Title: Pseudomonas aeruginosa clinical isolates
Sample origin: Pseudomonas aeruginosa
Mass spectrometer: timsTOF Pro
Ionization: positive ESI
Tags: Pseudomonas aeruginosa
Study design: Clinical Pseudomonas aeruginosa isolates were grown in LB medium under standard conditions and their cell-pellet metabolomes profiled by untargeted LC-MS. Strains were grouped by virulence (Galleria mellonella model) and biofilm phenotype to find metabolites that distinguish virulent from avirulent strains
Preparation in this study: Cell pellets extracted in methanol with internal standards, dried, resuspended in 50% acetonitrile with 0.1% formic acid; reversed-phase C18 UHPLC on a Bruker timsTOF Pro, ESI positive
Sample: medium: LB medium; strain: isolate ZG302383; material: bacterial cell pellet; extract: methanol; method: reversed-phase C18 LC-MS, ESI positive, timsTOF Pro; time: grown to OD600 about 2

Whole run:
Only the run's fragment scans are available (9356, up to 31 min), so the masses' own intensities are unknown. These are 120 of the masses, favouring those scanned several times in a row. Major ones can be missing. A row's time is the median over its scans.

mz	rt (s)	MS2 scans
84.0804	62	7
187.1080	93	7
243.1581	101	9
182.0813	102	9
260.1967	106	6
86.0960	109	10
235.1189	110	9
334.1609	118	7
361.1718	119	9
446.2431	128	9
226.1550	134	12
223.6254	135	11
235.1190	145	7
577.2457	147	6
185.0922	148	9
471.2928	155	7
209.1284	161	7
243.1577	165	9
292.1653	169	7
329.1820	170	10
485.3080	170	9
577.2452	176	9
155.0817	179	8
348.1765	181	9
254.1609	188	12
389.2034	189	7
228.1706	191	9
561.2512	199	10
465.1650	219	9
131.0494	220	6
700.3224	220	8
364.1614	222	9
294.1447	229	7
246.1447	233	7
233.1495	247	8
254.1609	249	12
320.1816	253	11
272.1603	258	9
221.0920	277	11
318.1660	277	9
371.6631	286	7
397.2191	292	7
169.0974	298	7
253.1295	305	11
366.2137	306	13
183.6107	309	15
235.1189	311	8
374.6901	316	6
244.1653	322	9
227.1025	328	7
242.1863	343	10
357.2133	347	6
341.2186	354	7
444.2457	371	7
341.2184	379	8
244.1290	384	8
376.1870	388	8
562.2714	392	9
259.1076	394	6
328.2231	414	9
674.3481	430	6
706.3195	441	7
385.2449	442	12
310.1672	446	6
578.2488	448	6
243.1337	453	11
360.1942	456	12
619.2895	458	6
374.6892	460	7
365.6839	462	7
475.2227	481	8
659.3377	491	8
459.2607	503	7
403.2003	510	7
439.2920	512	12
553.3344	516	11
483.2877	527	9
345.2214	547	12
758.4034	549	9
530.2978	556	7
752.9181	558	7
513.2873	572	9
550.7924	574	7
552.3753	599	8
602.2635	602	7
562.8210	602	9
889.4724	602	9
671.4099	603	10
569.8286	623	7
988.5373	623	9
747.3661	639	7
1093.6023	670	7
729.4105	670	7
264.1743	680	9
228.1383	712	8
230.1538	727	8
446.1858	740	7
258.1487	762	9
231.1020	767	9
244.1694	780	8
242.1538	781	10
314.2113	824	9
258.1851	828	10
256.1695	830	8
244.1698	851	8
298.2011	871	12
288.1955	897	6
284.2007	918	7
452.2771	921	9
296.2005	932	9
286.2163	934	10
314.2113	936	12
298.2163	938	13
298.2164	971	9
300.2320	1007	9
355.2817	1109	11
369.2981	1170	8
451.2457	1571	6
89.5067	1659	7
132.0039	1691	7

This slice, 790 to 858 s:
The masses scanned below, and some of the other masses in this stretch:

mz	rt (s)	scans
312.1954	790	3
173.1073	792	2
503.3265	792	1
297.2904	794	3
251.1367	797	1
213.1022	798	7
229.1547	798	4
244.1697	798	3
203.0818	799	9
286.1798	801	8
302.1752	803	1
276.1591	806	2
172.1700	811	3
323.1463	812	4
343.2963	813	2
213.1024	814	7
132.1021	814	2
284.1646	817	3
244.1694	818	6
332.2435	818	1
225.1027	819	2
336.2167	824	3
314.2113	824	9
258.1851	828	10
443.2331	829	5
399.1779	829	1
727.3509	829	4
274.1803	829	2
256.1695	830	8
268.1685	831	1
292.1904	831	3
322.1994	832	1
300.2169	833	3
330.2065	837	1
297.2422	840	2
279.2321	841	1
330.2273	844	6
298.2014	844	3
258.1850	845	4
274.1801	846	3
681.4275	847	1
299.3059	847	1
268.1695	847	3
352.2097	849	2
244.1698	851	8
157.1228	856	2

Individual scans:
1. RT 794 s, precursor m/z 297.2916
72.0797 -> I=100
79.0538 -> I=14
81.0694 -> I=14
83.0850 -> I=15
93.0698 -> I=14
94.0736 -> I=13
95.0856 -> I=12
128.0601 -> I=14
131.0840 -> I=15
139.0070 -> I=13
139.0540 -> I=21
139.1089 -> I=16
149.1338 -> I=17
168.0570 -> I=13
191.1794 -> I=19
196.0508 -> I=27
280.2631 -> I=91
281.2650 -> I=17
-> Fragments with one fitting formula: 95.0856 C7H11+, 93.0698 C7H9+, 83.0850 C6H11+, 81.0694 C6H9+, 79.0538 C6H7+.

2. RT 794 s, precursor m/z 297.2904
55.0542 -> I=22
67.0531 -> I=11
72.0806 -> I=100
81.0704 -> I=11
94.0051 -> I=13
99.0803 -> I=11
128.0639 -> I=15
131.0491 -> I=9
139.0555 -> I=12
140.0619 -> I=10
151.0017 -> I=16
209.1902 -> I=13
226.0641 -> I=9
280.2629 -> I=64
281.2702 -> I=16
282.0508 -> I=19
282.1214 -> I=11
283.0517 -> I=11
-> Likely formula C18H36N2O ([M+H]+, ion C18H37N2O+). Estimated probability 0.70.
Fragment ions:
55.0542: C4H7+
72.0806: C4H10N+
81.0704: C6H9+
99.0803: C6H11O+ (C12H26N2 lost)
209.1902: C14H25O+ (C4H12N2 lost)
280.2629: C18H34NO+ (NH3 lost)

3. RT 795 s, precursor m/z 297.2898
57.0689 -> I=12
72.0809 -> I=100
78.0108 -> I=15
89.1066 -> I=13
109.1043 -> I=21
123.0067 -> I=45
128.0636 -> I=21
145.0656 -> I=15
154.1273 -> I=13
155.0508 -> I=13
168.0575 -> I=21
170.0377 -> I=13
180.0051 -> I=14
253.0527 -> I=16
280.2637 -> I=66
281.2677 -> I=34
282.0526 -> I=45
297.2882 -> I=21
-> Likely formula C18H36N2O ([M+H]+, ion C18H37N2O+).

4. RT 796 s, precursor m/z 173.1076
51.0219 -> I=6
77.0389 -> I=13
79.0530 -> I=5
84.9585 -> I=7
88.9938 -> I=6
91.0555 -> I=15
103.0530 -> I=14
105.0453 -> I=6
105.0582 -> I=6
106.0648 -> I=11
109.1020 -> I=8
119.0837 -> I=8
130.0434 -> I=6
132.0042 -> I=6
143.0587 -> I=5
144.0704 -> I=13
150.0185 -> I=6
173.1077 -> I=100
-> The ion is C11H13N2+. This scan alone may not settle the call.

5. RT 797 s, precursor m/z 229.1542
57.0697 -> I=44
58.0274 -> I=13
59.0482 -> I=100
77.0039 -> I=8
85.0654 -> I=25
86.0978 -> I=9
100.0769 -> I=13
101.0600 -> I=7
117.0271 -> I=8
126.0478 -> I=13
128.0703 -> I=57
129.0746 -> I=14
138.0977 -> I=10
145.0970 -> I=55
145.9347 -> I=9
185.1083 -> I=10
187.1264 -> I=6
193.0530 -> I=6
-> Likely formula C11H20N2O3 ([M+H]+, ion C11H21N2O3+). This scan alone may not settle the call. Estimated probability 0.77.
Fragment ions:
57.0697: C4H9+ (C7H12N2O3 lost)
59.0482: C3H7O+ (C8H14N2O2 lost)
85.0654: C5H9O+ (C6H12N2O2 lost)
101.0600: C5H9O2+ (C6H12N2O lost)
128.0703: C6H10NO2+ (C5H11NO lost)
145.0970: C6H13N2O2+ (C5H8O lost)

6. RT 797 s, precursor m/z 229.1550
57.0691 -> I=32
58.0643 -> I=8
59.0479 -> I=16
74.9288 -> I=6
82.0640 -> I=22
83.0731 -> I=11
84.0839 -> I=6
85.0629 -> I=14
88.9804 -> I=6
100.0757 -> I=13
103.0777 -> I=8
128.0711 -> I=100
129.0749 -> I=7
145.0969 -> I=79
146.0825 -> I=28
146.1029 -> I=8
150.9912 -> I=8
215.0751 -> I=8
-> Likely formula C11H20N2O3 ([M+H]+, ion C11H21N2O3+). This scan alone may not settle the call. Estimated probability 0.77.
Fragment ions:
57.0691: C4H9+ (C7H12N2O3 lost)
58.0643: C3H8N+ (C8H13NO3 lost)
100.0757: C5H10NO+ (C6H11NO2 lost)
128.0711: C6H10NO2+ (C5H11NO lost)
145.0969: C6H13N2O2+ (C5H8O lost)

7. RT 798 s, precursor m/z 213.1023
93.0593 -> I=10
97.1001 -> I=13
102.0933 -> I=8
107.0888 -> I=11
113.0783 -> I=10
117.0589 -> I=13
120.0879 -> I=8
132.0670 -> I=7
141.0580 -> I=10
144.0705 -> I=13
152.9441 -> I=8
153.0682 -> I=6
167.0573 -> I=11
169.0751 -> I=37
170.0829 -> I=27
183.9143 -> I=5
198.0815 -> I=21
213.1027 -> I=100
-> Likely formula C13H12N2O ([M+H]+, ion C13H13N2O+).

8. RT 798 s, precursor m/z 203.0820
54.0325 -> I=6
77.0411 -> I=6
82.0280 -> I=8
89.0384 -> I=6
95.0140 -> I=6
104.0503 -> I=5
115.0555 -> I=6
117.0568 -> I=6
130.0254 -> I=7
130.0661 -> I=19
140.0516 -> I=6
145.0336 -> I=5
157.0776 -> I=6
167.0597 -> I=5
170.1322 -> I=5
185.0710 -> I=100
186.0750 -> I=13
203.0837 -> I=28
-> [M+H]+ of C11H10N2O2, probably Vasicinone, O=c1c2ccccc2nc2n1CCC2O. Estimated probability 0.83. Class: Diazanaphthalenes. This scan alone may not settle the call.
Fragment ions:
82.0280: C4H4NO+ (C7H7NO lost)
89.0384: C7H5+ (C4H6N2O2 lost)
104.0503: C7H6N+ (C4H5NO2 lost)
130.0661: C9H8N+ (C2H3NO2 lost)
167.0597: C11H7N2+ (2 H2O lost)
185.0710: C11H9N2O+ (H2O lost)
203.0837: precursor
Chance of each structure for C11H10N2O2 [M+H]+:
0.83 Vasicinone, O=c1c2ccccc2nc2n1CCC2O
0.17 not listed

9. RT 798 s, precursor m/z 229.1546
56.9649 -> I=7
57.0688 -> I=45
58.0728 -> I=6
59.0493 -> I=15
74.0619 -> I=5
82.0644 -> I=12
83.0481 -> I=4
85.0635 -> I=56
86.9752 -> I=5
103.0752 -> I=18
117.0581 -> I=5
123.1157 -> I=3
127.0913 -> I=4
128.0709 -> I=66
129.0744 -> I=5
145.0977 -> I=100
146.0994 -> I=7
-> Likely formula C11H20N2O3 ([M+H]+, ion C11H21N2O3+). This scan alone may not settle the call. Estimated probability 0.77.
Fragment ions:
59.0493: C3H7O+ (C8H14N2O2 lost)
82.0644: C5H8N+ (C6H13NO3 lost)
103.0752: C5H11O2+ (C6H10N2O lost)
128.0709: C6H10NO2+ (C5H11NO lost)
145.0977: C6H13N2O2+ (C5H8O lost)

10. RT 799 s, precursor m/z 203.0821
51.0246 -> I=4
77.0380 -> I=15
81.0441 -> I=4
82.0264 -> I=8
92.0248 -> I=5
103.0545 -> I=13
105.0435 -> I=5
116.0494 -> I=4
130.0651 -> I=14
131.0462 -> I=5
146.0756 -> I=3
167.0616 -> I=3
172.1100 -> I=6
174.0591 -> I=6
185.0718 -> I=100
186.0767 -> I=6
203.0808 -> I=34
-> Tentatively Vasicinone, O=c1c2ccccc2nc2n1CCC2O (C11H10N2O2, [M+H]+). Estimated probability 0.64. Class: Diazanaphthalenes.
Fragment ions:
77.0380: C6H5+ (C5H6N2O2 lost)
81.0441: C4H5N2+ (C7H6O2 lost)
103.0545: C8H7+ (C3H4N2O2 lost)
130.0651: C9H8N+ (C2H3NO2 lost)
185.0718: C11H9N2O+ (H2O lost)
203.0808: precursor
Chance of each structure for C11H10N2O2 [M+H]+:
0.64 Vasicinone, O=c1c2ccccc2nc2n1CCC2O
0.36 not listed

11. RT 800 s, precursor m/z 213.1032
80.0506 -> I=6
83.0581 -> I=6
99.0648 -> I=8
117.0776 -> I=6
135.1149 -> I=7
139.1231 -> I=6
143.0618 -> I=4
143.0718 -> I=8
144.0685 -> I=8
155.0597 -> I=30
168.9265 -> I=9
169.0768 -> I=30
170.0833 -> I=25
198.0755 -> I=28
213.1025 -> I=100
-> Likely formula C13H12N2O ([M+H]+, ion C13H13N2O+). This scan alone may not settle the call. Estimated probability 0.80.
Fragment ions:
80.0506: C5H6N+ (C8H7NO lost)
144.0685: C9H8N2+•
155.0597: C10H7N2+ (C3H6O lost)
169.0768: C11H9N2+ (C2H4O lost)
170.0833: C11H10N2+•
213.1025: precursor
Chance of each structure for C13H12N2O [M+H]+:
0.24 Harmine, COc1ccc2c(c1)[nH]c1c(C)nccc12
0.09 6-Methoxyharman, COc1ccc2[nH]c3c(C)nccc3c2c1
0.04 7-methoxy-1-methyl-2H-pyrido[3,4-b]indole, COc1ccc2c3cc[nH]c(C)c-3nc2c1
0.63 not listed

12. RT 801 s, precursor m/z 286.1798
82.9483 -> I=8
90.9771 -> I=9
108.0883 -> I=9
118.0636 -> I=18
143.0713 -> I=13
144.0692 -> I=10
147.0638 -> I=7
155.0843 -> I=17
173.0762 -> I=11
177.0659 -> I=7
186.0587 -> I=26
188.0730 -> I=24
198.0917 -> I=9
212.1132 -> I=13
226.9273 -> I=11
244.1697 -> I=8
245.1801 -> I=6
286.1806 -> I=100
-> The ion is C18H24NO2+. This scan alone may not settle the call.

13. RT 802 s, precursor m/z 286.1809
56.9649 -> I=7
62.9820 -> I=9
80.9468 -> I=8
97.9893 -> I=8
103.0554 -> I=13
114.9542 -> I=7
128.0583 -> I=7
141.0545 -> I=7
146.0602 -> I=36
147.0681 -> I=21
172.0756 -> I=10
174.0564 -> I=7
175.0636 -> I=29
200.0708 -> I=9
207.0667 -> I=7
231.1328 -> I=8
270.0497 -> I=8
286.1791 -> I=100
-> Ion formula probably C18H24NO2+.

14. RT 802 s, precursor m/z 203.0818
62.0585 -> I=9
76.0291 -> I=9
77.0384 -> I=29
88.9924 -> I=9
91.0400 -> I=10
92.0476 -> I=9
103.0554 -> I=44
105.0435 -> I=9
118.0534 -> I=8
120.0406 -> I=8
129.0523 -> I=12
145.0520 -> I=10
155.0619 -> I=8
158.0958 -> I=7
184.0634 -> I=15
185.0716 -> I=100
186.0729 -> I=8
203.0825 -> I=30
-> Tentatively Vasicinone, O=c1c2ccccc2nc2n1CCC2O (C11H10N2O2, [M+H]+). Estimated probability 0.58. Class: Diazanaphthalenes.
Fragment ions:
77.0384: C6H5+ (C5H6N2O2 lost)
103.0554: C8H7+ (C3H4N2O2 lost)
184.0634: C11H8N2O+•
185.0716: C11H9N2O+ (H2O lost)
203.0825: precursor
Chance of each structure for C11H10N2O2 [M+H]+:
0.58 Vasicinone, O=c1c2ccccc2nc2n1CCC2O
0.42 not listed

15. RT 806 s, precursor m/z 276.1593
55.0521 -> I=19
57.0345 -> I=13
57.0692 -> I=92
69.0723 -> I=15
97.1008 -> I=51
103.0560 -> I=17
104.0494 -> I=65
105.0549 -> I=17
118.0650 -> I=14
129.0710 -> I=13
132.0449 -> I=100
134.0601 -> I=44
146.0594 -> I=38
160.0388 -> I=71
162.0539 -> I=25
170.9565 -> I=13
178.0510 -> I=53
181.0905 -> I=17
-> Likely formula C16H21NO3 ([M+H]+, ion C16H22NO3+). Estimated probability 0.92.
Fragment ions:
57.0345: C3H5O+
57.0692: C4H9+
97.1008: C7H13+ (C9H9NO3 lost)
104.0494: C7H6N+ (C9H16O3 lost)
118.0650: C8H8N+ (C8H14O3 lost)
129.0710: C10H9+ (C6H13NO3 lost)
132.0449: C8H6NO+ (C8H16O2 lost)
134.0601: C8H8NO+ (C8H14O2 lost)
146.0594: C9H8NO+ (C7H14O2 lost)
160.0388: C9H6NO2+ (C7H16O lost)
178.0510: C9H8NO3+ (C7H14 lost)
Chance of each structure for C16H21NO3 [M+H]+:
0.33 3-Heptyl-3-hydroxy-2,4(1H,3H)-quinoline-dione, CCCCCCCC1(O)C(=O)c2ccccc2N=C1O
0.06 2-heptyl-4-hydroxy-1-oxido-4H-quinolin-1-ium-3-one, CCCCCCCC1=[N+]([O-])c2ccccc2C(O)C1=O
0.61 not listed

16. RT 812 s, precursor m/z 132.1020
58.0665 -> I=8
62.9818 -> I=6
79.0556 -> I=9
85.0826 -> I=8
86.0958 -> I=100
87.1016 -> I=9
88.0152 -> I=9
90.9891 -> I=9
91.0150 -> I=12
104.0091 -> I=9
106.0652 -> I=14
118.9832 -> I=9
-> Likely formula C6H13NO2 ([M+H]+, ion C6H14NO2+). Estimated probability 0.90. Class: Carboxylic acids and derivatives.
Fragment ions:
86.0958: C5H12N+ (CH2O2 lost)

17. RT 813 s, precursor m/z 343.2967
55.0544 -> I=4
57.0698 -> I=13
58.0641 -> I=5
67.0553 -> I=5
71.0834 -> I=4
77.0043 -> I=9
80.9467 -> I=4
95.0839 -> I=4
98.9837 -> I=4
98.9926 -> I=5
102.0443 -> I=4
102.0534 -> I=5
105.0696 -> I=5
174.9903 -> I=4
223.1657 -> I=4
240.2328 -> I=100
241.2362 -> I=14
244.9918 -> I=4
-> The ion is C19H39N2O3+. Estimated probability 1.00. Class: Carboxylic acids and derivatives.
Fragment ions:
57.0698: C4H9+
105.0696: C8H9+
240.2328: C15H30NO+ (C4H9NO2 lost)

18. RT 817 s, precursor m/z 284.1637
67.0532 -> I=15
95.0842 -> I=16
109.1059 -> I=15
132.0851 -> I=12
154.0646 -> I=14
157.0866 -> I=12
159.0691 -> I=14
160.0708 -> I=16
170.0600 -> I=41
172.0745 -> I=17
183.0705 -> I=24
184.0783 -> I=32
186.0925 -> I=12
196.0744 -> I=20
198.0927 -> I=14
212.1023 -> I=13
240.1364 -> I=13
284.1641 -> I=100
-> The ion is C18H22NO2+.

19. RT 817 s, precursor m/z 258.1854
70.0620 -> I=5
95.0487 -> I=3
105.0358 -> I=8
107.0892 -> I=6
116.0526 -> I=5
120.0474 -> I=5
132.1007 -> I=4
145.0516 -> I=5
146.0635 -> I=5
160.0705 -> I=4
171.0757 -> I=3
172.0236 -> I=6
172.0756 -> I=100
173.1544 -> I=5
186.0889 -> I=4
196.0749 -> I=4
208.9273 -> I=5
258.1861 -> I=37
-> Likely formula C17H23NO ([M+H]+, ion C17H24NO+). This scan alone may not settle the call. Estimated probability 0.73.
Fragment ions:
172.0756: C11H10NO+ (C6H14 lost)
258.1861: precursor

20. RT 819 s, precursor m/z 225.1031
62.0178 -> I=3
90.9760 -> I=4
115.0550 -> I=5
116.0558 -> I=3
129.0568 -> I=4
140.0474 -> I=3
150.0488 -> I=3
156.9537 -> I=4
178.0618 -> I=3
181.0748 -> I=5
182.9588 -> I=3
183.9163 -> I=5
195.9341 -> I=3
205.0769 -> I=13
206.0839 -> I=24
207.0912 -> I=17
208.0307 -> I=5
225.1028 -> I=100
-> The ion is C14H13N2O+. This scan alone may not settle the call.

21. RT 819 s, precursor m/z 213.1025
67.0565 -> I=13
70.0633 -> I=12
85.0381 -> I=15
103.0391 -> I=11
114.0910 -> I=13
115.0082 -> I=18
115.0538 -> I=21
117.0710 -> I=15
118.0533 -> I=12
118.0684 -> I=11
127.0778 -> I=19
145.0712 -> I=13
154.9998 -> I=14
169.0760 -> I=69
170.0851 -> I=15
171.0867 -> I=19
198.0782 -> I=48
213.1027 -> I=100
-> Likely formula C13H12N2O ([M+H]+, ion C13H13N2O+). Estimated probability 0.86.
Fragment ions:
115.0538: C9H7+ (C4H6N2O lost)
117.0710: C9H9+ (C4H4N2O lost)
118.0533: C7H6N2+•
169.0760: C11H9N2+ (C2H4O lost)
170.0851: C11H10N2+•
198.0782: C12H10N2O+•
213.1027: precursor
Chance of each structure for C13H12N2O [M+H]+:
0.39 Harmine, COc1ccc2c(c1)[nH]c1c(C)nccc12
0.11 6-Methoxyharman, COc1ccc2[nH]c3c(C)nccc3c2c1
0.50 not listed

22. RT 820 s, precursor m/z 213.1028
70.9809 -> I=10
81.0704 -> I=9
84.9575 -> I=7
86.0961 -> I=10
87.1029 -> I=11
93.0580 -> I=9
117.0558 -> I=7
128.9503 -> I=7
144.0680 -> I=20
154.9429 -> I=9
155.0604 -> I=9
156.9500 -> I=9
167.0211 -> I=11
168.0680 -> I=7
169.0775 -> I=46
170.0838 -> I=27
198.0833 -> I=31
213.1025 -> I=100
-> Likely formula C13H12N2O ([M+H]+, ion C13H13N2O+).

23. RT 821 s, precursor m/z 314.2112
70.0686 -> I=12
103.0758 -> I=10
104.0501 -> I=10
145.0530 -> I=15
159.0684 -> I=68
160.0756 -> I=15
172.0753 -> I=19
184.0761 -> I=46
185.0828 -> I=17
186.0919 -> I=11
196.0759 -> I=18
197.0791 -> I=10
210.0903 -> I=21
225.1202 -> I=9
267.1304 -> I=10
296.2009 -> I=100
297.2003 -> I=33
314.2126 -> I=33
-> Losses from the precursor: H2O to 296.2009. Formula candidates: C20H28NO2+ 0.95. Top candidate: [M+H]+ of C20H27NO2. Under C20H28NO2+: assigned ions: 296.2009 C20H26NO+, 186.0919 C12H12NO+, 184.0761 C12H10NO+, 172.0753 C11H10NO+, 160.0756 C10H10NO+, 104.0501 C7H6N+, 103.0758 C5H11O2+.

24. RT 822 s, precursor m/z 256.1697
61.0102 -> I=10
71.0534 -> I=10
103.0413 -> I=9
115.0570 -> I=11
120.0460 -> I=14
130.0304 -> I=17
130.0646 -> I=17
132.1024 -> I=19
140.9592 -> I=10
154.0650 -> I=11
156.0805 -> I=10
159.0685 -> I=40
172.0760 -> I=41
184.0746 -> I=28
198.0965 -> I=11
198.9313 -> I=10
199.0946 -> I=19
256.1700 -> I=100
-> Fragments with one fitting formula: 156.0805 C11H10N+, 130.0646 C9H8N+. Possible markers: 130.0646 (indole methylene).

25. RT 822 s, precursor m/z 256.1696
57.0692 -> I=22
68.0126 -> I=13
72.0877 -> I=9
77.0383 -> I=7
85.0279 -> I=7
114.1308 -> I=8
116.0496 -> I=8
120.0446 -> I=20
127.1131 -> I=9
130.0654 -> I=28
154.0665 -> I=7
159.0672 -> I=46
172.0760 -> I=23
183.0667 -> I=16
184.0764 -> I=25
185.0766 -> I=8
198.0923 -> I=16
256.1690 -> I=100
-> Fragments with one fitting formula: 130.0654 C9H8N+, 116.0496 C8H6N+, 77.0383 C6H5+, 68.0126 C3H2NO+, 57.0692 C4H9+. Possible markers: 130.0654 (indole methylene).

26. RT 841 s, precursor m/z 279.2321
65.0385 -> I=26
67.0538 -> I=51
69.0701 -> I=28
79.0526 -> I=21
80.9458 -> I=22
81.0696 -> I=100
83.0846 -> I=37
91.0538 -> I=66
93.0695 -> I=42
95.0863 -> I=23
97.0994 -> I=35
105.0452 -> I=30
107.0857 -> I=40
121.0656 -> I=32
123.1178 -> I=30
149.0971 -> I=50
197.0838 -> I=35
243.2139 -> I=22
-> The ion is C18H31O2+.

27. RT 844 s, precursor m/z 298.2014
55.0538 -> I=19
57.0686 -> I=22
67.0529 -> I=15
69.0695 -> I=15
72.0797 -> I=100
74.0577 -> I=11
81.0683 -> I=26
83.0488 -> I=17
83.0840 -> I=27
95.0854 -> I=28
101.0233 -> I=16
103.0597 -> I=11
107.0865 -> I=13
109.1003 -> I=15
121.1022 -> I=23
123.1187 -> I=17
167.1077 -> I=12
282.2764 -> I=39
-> Ion formula probably C16H28NO4+.

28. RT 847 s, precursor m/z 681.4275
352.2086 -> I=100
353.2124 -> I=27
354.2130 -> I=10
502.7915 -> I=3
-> Likely formula C17H31NO5 ([2M+Na]+, ion C34H62N2NaO10+). Estimated probability 0.84. Class: Carboxylic acids and derivatives. This ion alone may not settle the call.
Fragment ions:
352.2086: C17H31NNaO5+

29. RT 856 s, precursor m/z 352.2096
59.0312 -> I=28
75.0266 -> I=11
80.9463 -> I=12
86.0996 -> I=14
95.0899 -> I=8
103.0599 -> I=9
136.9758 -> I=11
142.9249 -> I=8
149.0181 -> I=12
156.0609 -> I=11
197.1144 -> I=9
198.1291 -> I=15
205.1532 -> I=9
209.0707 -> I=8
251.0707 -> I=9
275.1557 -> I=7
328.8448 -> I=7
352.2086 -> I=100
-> Comes out with scan 28, and the two masses fit one molecule, C17H31NO5, as [2M+Na]+ there and [M+Na]+ here. That would make the ion C17H31NNaO5+.

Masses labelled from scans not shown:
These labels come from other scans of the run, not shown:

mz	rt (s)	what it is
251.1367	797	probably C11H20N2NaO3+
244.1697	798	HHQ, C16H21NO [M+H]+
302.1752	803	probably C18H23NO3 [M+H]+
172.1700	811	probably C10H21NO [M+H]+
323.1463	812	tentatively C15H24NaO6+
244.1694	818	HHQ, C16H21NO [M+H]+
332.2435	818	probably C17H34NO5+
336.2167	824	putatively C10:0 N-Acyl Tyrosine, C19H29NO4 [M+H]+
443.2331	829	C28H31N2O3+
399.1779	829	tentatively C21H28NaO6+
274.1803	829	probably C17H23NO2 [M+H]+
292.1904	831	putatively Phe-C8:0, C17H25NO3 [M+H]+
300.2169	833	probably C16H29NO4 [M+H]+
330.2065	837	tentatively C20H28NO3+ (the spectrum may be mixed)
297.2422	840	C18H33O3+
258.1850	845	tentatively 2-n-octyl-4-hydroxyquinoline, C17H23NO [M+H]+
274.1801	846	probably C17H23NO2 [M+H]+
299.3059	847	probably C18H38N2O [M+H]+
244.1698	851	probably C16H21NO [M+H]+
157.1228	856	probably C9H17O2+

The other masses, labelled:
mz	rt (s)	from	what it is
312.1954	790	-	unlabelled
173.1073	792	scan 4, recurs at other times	probably C11H13N2+ (perhaps background, or a peak's tail)
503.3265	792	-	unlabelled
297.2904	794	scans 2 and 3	probably C18H36N2O [M+H]+
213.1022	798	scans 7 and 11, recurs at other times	probably C13H12N2O [M+H]+ (perhaps background, or a peak's tail)
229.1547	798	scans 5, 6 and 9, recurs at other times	probably C11H20N2O3 [M+H]+ (perhaps background, or a peak's tail)
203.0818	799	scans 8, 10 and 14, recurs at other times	likely Vasicinone, C11H10N2O2 [M+H]+ (perhaps background, or a peak's tail)
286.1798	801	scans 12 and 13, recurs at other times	probably C18H24NO2+ (perhaps background, or a peak's tail)
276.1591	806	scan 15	probably C16H21NO3 [M+H]+
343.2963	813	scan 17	C19H39N2O3+
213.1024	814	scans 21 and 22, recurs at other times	probably C13H12N2O [M+H]+ (perhaps background, or a peak's tail)
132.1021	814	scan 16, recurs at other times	probably C6H13NO2 [M+H]+ (perhaps background, or a peak's tail)
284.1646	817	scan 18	probably C18H22NO2+
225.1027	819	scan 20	probably C14H13N2O+
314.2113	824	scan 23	unlabelled
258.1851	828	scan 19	probably C17H23NO [M+H]+
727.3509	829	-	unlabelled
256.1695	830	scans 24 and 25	unlabelled
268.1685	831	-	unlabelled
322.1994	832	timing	probably [M+Na]+ of the molecule that gives 300.2169 (C16H29NO4)
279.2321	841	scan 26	probably C18H31O2+
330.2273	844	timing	probably [M+H]+ of the molecule that gives 681.4275 (C17H31NO5)
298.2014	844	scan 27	tentatively C16H28NO4+
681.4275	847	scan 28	probably C17H31NO5 [2M+Na]+
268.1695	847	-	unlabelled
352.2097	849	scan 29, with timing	probably [M+Na]+ of the molecule that gives 681.4275 (C17H31NO5)

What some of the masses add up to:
- At 833 s, 2 masses probably come from one molecule, C16H29NO4: 300.2169 [M+H]+ and 322.1994 [M+Na]+.
- At 847 s, 3 masses probably come from one molecule, C17H31NO5: 681.4275 [2M+Na]+, 330.2273 [M+H]+ and 352.2097 [M+Na]+.